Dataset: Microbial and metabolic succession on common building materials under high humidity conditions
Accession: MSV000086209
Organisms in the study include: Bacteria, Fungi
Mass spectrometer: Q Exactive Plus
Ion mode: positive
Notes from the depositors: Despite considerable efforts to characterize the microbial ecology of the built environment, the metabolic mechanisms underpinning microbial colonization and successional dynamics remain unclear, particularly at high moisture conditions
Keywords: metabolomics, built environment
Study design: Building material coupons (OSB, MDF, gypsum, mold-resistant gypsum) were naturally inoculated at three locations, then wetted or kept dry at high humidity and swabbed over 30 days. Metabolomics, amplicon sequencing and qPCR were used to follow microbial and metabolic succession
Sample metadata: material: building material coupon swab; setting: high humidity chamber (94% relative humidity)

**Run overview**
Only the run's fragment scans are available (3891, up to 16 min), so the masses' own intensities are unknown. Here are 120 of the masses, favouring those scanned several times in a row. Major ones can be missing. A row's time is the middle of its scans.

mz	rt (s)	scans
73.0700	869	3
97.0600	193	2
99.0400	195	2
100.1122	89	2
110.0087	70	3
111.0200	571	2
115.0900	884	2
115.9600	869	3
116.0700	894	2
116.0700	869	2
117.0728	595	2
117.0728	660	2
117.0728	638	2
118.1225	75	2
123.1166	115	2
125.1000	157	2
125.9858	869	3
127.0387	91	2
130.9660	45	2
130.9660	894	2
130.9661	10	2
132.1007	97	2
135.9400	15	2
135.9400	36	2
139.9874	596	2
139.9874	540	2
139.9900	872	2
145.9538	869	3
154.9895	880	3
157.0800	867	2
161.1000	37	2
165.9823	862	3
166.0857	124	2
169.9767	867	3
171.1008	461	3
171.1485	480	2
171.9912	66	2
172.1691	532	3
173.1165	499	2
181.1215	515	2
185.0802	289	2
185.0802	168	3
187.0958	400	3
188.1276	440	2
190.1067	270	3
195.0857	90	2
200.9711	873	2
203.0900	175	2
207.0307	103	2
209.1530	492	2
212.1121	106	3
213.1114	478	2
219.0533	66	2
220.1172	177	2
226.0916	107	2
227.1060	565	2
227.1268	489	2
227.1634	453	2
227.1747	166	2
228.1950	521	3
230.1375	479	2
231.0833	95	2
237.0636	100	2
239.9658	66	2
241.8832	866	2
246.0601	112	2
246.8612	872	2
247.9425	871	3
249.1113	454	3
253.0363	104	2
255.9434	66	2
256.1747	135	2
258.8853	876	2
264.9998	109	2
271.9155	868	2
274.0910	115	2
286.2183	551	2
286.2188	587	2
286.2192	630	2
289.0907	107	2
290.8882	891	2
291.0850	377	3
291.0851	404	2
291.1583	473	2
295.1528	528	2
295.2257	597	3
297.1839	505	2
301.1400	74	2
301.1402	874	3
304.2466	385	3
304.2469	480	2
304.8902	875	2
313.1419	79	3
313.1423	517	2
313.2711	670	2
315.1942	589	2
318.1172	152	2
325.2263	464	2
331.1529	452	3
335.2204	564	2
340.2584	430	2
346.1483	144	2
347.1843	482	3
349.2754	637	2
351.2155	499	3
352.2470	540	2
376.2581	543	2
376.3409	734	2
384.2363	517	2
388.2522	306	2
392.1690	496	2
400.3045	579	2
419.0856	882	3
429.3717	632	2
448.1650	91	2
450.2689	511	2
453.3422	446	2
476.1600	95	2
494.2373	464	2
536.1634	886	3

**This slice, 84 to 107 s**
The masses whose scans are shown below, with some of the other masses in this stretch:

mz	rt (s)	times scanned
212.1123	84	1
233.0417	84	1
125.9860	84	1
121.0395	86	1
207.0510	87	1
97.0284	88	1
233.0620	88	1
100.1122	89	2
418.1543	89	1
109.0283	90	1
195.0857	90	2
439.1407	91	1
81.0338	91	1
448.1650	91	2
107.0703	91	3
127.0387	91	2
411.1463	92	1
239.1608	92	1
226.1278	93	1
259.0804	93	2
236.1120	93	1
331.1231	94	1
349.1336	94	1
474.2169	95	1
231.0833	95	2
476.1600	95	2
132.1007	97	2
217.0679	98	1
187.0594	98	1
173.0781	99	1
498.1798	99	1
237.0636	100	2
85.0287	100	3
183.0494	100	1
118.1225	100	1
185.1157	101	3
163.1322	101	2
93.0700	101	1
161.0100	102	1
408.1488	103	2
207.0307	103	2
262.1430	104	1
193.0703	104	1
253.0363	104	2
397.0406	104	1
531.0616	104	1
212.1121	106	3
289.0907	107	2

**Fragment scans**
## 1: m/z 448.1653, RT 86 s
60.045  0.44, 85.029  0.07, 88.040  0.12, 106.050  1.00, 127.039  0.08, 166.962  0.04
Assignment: By mass alone: 106.050 C3H8NO3+, 88.040 C3H6NO2+, 85.029 C4H5O2+, 60.045 C2H6NO+. Candidate ion formulas, none certain: C16H34NO9S2+ 0.43. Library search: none.

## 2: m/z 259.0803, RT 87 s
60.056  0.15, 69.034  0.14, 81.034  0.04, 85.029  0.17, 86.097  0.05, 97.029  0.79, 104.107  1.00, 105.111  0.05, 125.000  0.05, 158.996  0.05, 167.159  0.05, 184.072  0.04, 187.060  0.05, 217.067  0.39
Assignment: Ion formula C11H15O7+; adduct and structure open. A better scan would help confirm this. Some main peaks are unassigned, so the spectrum may be mixed.

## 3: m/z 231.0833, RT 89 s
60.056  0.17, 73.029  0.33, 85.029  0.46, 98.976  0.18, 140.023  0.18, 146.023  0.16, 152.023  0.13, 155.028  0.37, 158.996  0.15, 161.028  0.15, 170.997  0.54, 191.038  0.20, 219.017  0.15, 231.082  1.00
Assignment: By mass alone: 73.029 C3H5O2+. No confident formula. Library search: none.

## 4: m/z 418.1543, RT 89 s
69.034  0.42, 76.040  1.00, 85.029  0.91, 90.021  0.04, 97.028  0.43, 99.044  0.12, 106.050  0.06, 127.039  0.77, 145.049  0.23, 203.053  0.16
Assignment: By mass alone: 106.050 C3H8NO3+, 99.044 C5H7O2+, 97.028 C5H5O2+, 85.029 C4H5O2+, 76.040 C2H6NO2+, 69.034 C4H5O+. No confident formula. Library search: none.

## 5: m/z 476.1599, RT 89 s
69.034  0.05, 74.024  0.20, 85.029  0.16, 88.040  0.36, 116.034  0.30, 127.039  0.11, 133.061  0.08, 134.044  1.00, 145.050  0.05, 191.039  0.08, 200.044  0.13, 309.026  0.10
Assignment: By mass alone: 127.039 C6H7O3+, 116.034 C4H6NO3+, 88.040 C3H6NO2+, 85.029 C4H5O2+, 74.024 C2H4NO2+, 69.034 C4H5O+. No confident formula. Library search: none.

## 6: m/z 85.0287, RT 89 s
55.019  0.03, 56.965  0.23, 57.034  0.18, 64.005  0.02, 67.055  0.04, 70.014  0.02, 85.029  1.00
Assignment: Neutral losses: CO to 57.034, CH2O to 55.019. By mass alone: 57.034 C3H5O+, 55.019 C3H3O+. No confident formula. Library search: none.

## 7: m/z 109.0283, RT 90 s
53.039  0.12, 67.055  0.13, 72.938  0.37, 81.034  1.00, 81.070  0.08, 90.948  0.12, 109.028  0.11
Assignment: Ion formula C6H5O2+; adduct and structure open. Possibly formed in the source.
Peak formulas, by exact mass:
  m/z 53.039 C4H5+ (C2O2 lost)
  m/z 81.034 C5H5O+ (CO lost)
  m/z 109.028 precursor

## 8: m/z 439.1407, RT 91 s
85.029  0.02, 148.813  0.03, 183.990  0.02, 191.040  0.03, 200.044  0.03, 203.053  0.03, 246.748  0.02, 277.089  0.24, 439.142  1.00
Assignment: Best ion formula, uncertain: C15H28NaO13+.
Peak formulas, by exact mass:
  m/z 85.029 C4H5O2+
  m/z 203.053 C6H12NaO6+
  m/z 277.089 C9H18NaO8+ (C6H10O5 lost)
  m/z 439.142 precursor
Structure candidates for C15H28O13 [M+Na]+, most likely first:
  OCC(O)COC1OC(CO)C(OC2OC(CO)C(O)C(O)C2O)C(O)C1O 0.14
  OCC(CO)OC1OC(CO)C(O)C(OC2OC(CO)C(O)C(O)C2O)C1O 0.05
  not listed 0.81

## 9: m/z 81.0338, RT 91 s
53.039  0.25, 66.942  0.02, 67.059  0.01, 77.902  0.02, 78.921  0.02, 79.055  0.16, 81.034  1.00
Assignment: Neutral losses: CO to 53.039. By mass alone: 53.039 C4H5+. No confident formula. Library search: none.

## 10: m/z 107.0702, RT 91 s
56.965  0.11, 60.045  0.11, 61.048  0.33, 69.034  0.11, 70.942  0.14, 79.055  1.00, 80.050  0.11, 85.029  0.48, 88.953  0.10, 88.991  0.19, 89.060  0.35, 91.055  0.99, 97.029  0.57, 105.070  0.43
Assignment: Best ion formula, uncertain: C4H11O3+. Some main peaks are unassigned, so the spectrum may be mixed.

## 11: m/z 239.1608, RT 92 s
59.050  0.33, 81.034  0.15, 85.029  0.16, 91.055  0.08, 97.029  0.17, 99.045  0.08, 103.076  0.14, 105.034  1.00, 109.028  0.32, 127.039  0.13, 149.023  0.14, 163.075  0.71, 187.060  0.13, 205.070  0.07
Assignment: Best ion formula, uncertain: C12H24NaO3+. The call may need more than this one scan.

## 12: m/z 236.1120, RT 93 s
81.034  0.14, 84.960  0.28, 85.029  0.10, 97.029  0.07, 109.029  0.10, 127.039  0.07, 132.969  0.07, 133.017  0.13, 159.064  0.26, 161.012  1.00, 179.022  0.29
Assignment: Ion formula C9H18NO6+; adduct and structure open. Some main peaks are unassigned, so the spectrum may be mixed.

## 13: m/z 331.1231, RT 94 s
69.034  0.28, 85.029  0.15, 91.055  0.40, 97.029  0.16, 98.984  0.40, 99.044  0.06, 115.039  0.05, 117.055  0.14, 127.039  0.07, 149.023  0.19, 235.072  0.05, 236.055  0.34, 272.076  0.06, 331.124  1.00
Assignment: By mass alone: 117.055 C5H9O3+, 115.039 C5H7O3+, 99.044 C5H7O2+, 97.029 C5H5O2+, 91.055 C7H7+, 85.029 C4H5O2+, 69.034 C4H5O+. No confident formula. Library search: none.

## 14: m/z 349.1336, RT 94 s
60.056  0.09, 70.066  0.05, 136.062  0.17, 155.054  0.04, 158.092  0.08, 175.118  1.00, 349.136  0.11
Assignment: Likely formula C12H20N4O8 ([M+H]+, ion C12H21N4O8+). Class: Carboxylic acids and derivatives.
Peak formulas, by exact mass:
  m/z 70.066 C4H8N+
  m/z 155.054 C4H11O6+ (C8H10N4O2 lost)
  m/z 158.092 C6H12N3O2+ (C6H9NO6 lost)
  m/z 175.118 C6H15N4O2+ (C6H6O6 lost)
  m/z 349.136 precursor
Structure candidates for C12H20N4O8 [M+H]+, most likely first:
  NC(N)=NCCCC(N)C(=O)OC(=O)CC(O)(CC(=O)O)C(=O)O 0.12
  NC(N)=NCCCC(N)C(=O)OC(CC(=O)O)(CC(=O)O)C(=O)O 0.06
  N2-(2-Carboxymethyl-2-hydroxysuccinoyl)arginine, COC(=O)C(O)(CC(=O)O)C(=O)NC(CCCNC(=N)N)C(=O)O 0.05
  not listed 0.77

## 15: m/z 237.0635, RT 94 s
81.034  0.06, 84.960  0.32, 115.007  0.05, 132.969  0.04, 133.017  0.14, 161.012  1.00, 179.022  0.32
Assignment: Likely calcium adduct ion: CaC7H17O6+.

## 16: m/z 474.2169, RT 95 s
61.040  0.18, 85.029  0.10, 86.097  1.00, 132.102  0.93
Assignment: By mass alone: 86.097 C5H12N+, 85.029 C4H5O2+. No confident formula. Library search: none.

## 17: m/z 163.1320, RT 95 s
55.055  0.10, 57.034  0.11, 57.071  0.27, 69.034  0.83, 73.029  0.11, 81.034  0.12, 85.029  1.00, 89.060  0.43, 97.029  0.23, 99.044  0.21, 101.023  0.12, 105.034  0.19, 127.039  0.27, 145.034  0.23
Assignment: Likely formula C8H18O3 ([M+H]+, ion C8H19O3+).

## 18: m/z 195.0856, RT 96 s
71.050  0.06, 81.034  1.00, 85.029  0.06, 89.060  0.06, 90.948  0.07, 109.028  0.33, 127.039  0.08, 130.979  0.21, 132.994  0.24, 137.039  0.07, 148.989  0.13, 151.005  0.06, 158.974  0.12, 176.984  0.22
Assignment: Likely formula C7H14O6 ([M+H]+, ion C7H15O6+).
Peak formulas, by exact mass:
  m/z 71.050 C4H7O+ (C3H8O5 lost)
  m/z 81.034 C5H5O+
  m/z 85.029 C4H5O2+
  m/z 89.060 C4H9O2+ (C3H6O4 lost)
  m/z 109.028 C6H5O2+
  m/z 127.039 C6H7O3+
Structure candidates for C7H14O6 [M+H]+, most likely first:
  Quebrachitol, COC1C(O)C(O)C(O)C(O)C1O 0.22
  Methyl beta-galactoside, COC1OC(CO)C(O)C(O)C1O 0.06
  2-methoxyoxepane-3,4,5,6-tetrol, COC1OCC(O)C(O)C(O)C1O 0.04
  not listed 0.68

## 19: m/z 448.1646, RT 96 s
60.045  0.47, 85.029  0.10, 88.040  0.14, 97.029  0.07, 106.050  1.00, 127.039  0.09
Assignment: Candidate ion formulas, none certain: C15H30NO14+ 0.78; C28H22N3O3+ 0.09. If C15H30NO14+: assigned product ions: 127.039 C6H7O3+, 97.029 C5H5O2+, 85.029 C4H5O2+. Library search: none.

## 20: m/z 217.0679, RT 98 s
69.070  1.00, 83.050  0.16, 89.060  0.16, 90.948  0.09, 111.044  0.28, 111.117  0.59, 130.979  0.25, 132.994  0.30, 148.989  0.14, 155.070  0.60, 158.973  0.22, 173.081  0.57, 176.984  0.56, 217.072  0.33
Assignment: Best ion formula, uncertain: C7H14NaO6+.

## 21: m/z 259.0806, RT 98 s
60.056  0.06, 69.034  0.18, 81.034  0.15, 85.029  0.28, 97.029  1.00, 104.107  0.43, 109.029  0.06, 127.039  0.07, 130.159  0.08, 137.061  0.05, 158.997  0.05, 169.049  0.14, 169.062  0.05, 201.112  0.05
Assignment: Ion formula C11H15O7+; adduct and structure open.
Peak formulas, by exact mass:
  m/z 69.034 C4H5O+ (C7H10O6 lost)
  m/z 81.034 C5H5O+ (C6H10O6 lost)
  m/z 85.029 C4H5O2+ (C7H10O5 lost)
  m/z 97.029 C5H5O2+ (C6H10O5 lost)
  m/z 109.029 C6H5O2+ (C5H10O5 lost)
  m/z 127.039 C6H7O3+ (C5H8O4 lost)
  m/z 169.049 C8H9O4+ (C3H6O3 lost)

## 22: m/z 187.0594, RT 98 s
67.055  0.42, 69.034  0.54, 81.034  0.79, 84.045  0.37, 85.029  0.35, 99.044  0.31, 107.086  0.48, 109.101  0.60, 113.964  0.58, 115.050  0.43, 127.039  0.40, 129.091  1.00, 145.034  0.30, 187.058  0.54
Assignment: Neutral losses: C2H4O2 to 127.039. By mass alone: 127.039 C6H7O3+, 99.044 C5H7O2+, 85.029 C4H5O2+, 84.045 C4H6NO+, 81.034 C5H5O+, 69.034 C4H5O+, 67.055 C5H7+. No confident formula. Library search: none.

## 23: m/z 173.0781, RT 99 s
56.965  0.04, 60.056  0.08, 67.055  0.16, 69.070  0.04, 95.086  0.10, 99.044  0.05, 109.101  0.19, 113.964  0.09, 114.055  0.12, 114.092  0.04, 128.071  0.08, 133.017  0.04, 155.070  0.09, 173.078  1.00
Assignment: By mass alone: 128.071 C6H10NO2+, 114.055 C5H8NO2+, 99.044 C5H7O2+. No confident formula. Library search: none.

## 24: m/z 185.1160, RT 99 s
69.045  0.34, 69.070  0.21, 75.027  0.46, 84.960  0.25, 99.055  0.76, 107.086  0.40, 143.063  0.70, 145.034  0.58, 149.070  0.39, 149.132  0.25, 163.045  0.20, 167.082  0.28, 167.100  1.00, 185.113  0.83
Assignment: By mass alone: 107.086 C8H11+, 69.070 C5H9+. No confident formula. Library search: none.

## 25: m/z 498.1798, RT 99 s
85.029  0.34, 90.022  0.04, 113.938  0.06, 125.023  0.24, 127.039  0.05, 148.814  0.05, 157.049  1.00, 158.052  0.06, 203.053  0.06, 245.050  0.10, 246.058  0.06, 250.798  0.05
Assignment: Likely formula C19H28O14 ([M+NH4]+, ion C19H32NO14+).
Peak formulas, by exact mass:
  m/z 85.029 C4H5O2+
  m/z 125.023 C6H5O3+
  m/z 127.039 C6H7O3+
  m/z 157.049 C7H9O4+
  m/z 245.050 C6H13O10+
Structure candidates for C19H28O14 [M+NH4]+, most likely first:
  COc1cc(OC2OC(COC3OC(CO)C(O)C(O)C3O)C(O)C(O)C2O)cc(O)c1O (in silico) 0.09
  COc1c(O)cc(OC2OC(COC3OC(CO)C(O)C(O)C3O)C(O)C(O)C2O)cc1O (in silico) 0.04
  not listed 0.87

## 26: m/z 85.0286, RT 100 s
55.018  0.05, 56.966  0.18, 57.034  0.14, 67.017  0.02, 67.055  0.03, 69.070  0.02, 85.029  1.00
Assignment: Ion formula C4H5O2+; adduct and structure open. A better scan would help confirm this.

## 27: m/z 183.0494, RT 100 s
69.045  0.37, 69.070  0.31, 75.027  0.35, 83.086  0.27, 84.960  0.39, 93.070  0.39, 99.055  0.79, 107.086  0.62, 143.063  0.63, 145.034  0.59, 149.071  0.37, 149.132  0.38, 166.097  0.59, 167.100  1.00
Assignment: By mass alone: 107.086 C8H11+, 93.070 C7H9+, 69.070 C5H9+. No confident formula. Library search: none.

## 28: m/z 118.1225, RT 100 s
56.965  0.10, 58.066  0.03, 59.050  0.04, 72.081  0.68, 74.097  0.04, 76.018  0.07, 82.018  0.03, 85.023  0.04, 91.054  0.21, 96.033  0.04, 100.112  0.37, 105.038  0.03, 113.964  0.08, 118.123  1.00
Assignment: Likely N,N-Diethylethanolamine, CCN(CC)CCO (C6H15NO, [M+H]+). Class: Organonitrogen compounds.
Peak formulas, by exact mass:
  m/z 58.066 C3H8N+ (C3H8O lost)
  m/z 59.050 C3H7O+ (C3H9N lost)
  m/z 72.081 C4H10N+ (C2H6O lost)
  m/z 74.097 C4H12N+ (C2H4O lost)
  m/z 100.112 C6H14N+ (H2O lost)
  m/z 118.123 precursor
Structure candidates for C6H15NO [M+H]+, most likely first:
  N,N-Diethylethanolamine, CCN(CC)CCO 0.73
  not listed 0.27

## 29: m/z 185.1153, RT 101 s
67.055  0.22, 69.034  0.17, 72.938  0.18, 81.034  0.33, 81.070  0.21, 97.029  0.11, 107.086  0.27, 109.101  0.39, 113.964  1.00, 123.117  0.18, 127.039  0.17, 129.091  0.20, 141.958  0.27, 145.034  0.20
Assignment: By mass alone: 127.039 C6H7O3+, 123.117 C9H15+, 109.101 C8H13+, 107.086 C8H11+. No confident formula. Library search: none.

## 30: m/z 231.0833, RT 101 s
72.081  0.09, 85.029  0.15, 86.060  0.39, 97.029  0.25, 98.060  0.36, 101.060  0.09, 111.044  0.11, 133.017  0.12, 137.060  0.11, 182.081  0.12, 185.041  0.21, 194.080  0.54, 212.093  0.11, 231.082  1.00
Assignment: Neutral losses: C2H6O to 185.041. By mass alone: 101.060 C5H9O2+. No confident formula. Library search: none.

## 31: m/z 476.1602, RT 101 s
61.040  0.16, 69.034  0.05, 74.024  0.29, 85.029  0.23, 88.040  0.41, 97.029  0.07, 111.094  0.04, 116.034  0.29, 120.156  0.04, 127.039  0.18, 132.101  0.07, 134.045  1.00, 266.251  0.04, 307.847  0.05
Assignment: By mass alone: 127.039 C6H7O3+, 116.034 C4H6NO3+, 97.029 C5H5O2+, 88.040 C3H6NO2+, 85.029 C4H5O2+, 74.024 C2H4NO2+. No confident formula. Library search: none.

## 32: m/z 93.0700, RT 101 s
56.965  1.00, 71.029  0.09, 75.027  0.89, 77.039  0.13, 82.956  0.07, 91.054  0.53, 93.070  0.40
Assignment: Best ion formula, uncertain: C7H9+. A better scan would help confirm this. Some main peaks are unassigned, so the spectrum may be mixed.

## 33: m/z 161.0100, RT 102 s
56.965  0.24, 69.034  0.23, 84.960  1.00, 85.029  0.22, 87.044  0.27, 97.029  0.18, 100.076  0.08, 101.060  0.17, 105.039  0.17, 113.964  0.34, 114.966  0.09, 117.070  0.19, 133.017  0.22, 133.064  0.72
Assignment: Likely inorganic or metal-containing ion. A better scan would help confirm this.

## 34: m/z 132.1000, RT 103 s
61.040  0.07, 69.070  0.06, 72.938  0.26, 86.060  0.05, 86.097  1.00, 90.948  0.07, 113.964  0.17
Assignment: Likely formula C6H13NO2 ([M+H]+, ion C6H14NO2+).
Peak formulas, by exact mass:
  m/z 69.070 C5H9+ (CH5NO2 lost)
  m/z 86.060 C4H8NO+ (C2H6O lost)
  m/z 86.097 C5H12N+ (CH2O2 lost)

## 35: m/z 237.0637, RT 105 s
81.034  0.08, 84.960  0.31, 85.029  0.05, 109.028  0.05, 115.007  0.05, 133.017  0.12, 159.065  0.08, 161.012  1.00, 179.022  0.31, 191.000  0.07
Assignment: Likely calcium adduct ion: CaC7H17O6+.

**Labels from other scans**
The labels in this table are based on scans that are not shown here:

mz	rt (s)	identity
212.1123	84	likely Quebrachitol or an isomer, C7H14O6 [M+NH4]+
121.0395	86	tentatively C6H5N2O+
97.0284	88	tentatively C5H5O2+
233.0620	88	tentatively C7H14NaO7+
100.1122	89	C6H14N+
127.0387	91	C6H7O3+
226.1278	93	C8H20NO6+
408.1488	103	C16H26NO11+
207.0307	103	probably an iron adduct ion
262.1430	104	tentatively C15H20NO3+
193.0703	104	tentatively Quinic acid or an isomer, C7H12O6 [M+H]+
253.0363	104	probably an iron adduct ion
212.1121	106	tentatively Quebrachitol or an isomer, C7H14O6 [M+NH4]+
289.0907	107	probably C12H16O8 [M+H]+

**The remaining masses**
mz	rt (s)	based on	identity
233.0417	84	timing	probably [M+K]+ of the molecule that gives 212.1123 (likely Quebrachitol or an isomer)
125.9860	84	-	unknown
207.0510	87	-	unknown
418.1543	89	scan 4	unknown
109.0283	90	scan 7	C6H5O2+
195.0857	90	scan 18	probably C7H14O6 [M+H]+
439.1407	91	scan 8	tentatively C15H28NaO13+
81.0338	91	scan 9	unknown
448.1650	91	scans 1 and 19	unknown
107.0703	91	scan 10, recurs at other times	tentatively C4H11O3+ (the spectrum may be mixed) (perhaps background, or a peak's tail)
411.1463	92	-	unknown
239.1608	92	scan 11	tentatively C12H24NaO3+
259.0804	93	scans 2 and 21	probably C11H15O7+ (the spectrum may be mixed)
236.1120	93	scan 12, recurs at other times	probably C9H18NO6+ (the spectrum may be mixed) (perhaps background, or a peak's tail)
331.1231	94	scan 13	unknown
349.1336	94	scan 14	probably C12H20N4O8 [M+H]+
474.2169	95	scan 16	unknown
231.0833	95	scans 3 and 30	unknown
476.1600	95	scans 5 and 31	unknown
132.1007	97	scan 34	probably C6H13NO2 [M+H]+
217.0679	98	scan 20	tentatively C7H14NaO6+
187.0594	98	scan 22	unknown
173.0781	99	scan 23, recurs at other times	unknown (perhaps background, or a peak's tail)
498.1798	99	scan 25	probably C19H28O14 [M+NH4]+
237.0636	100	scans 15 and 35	probably a calcium adduct ion
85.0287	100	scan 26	probably C4H5O2+
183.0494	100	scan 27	unknown
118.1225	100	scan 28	likely N,N-Diethylethanolamine, C6H15NO [M+H]+, usually a lab contaminant
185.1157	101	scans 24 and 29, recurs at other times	unknown (perhaps background, or a peak's tail)
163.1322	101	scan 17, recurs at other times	probably C8H18O3 [M+H]+ (perhaps background, or a peak's tail)
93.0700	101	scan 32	tentatively C7H9+ (the spectrum may be mixed)
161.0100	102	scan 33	probably an inorganic or metal-containing ion
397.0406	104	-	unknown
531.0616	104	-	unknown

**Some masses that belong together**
- At 84 s, 2 masses probably come from one molecule, likely Quebrachitol or an isomer (C7H14O6): 212.1123 [M+NH4]+ and 233.0417 [M+K]+.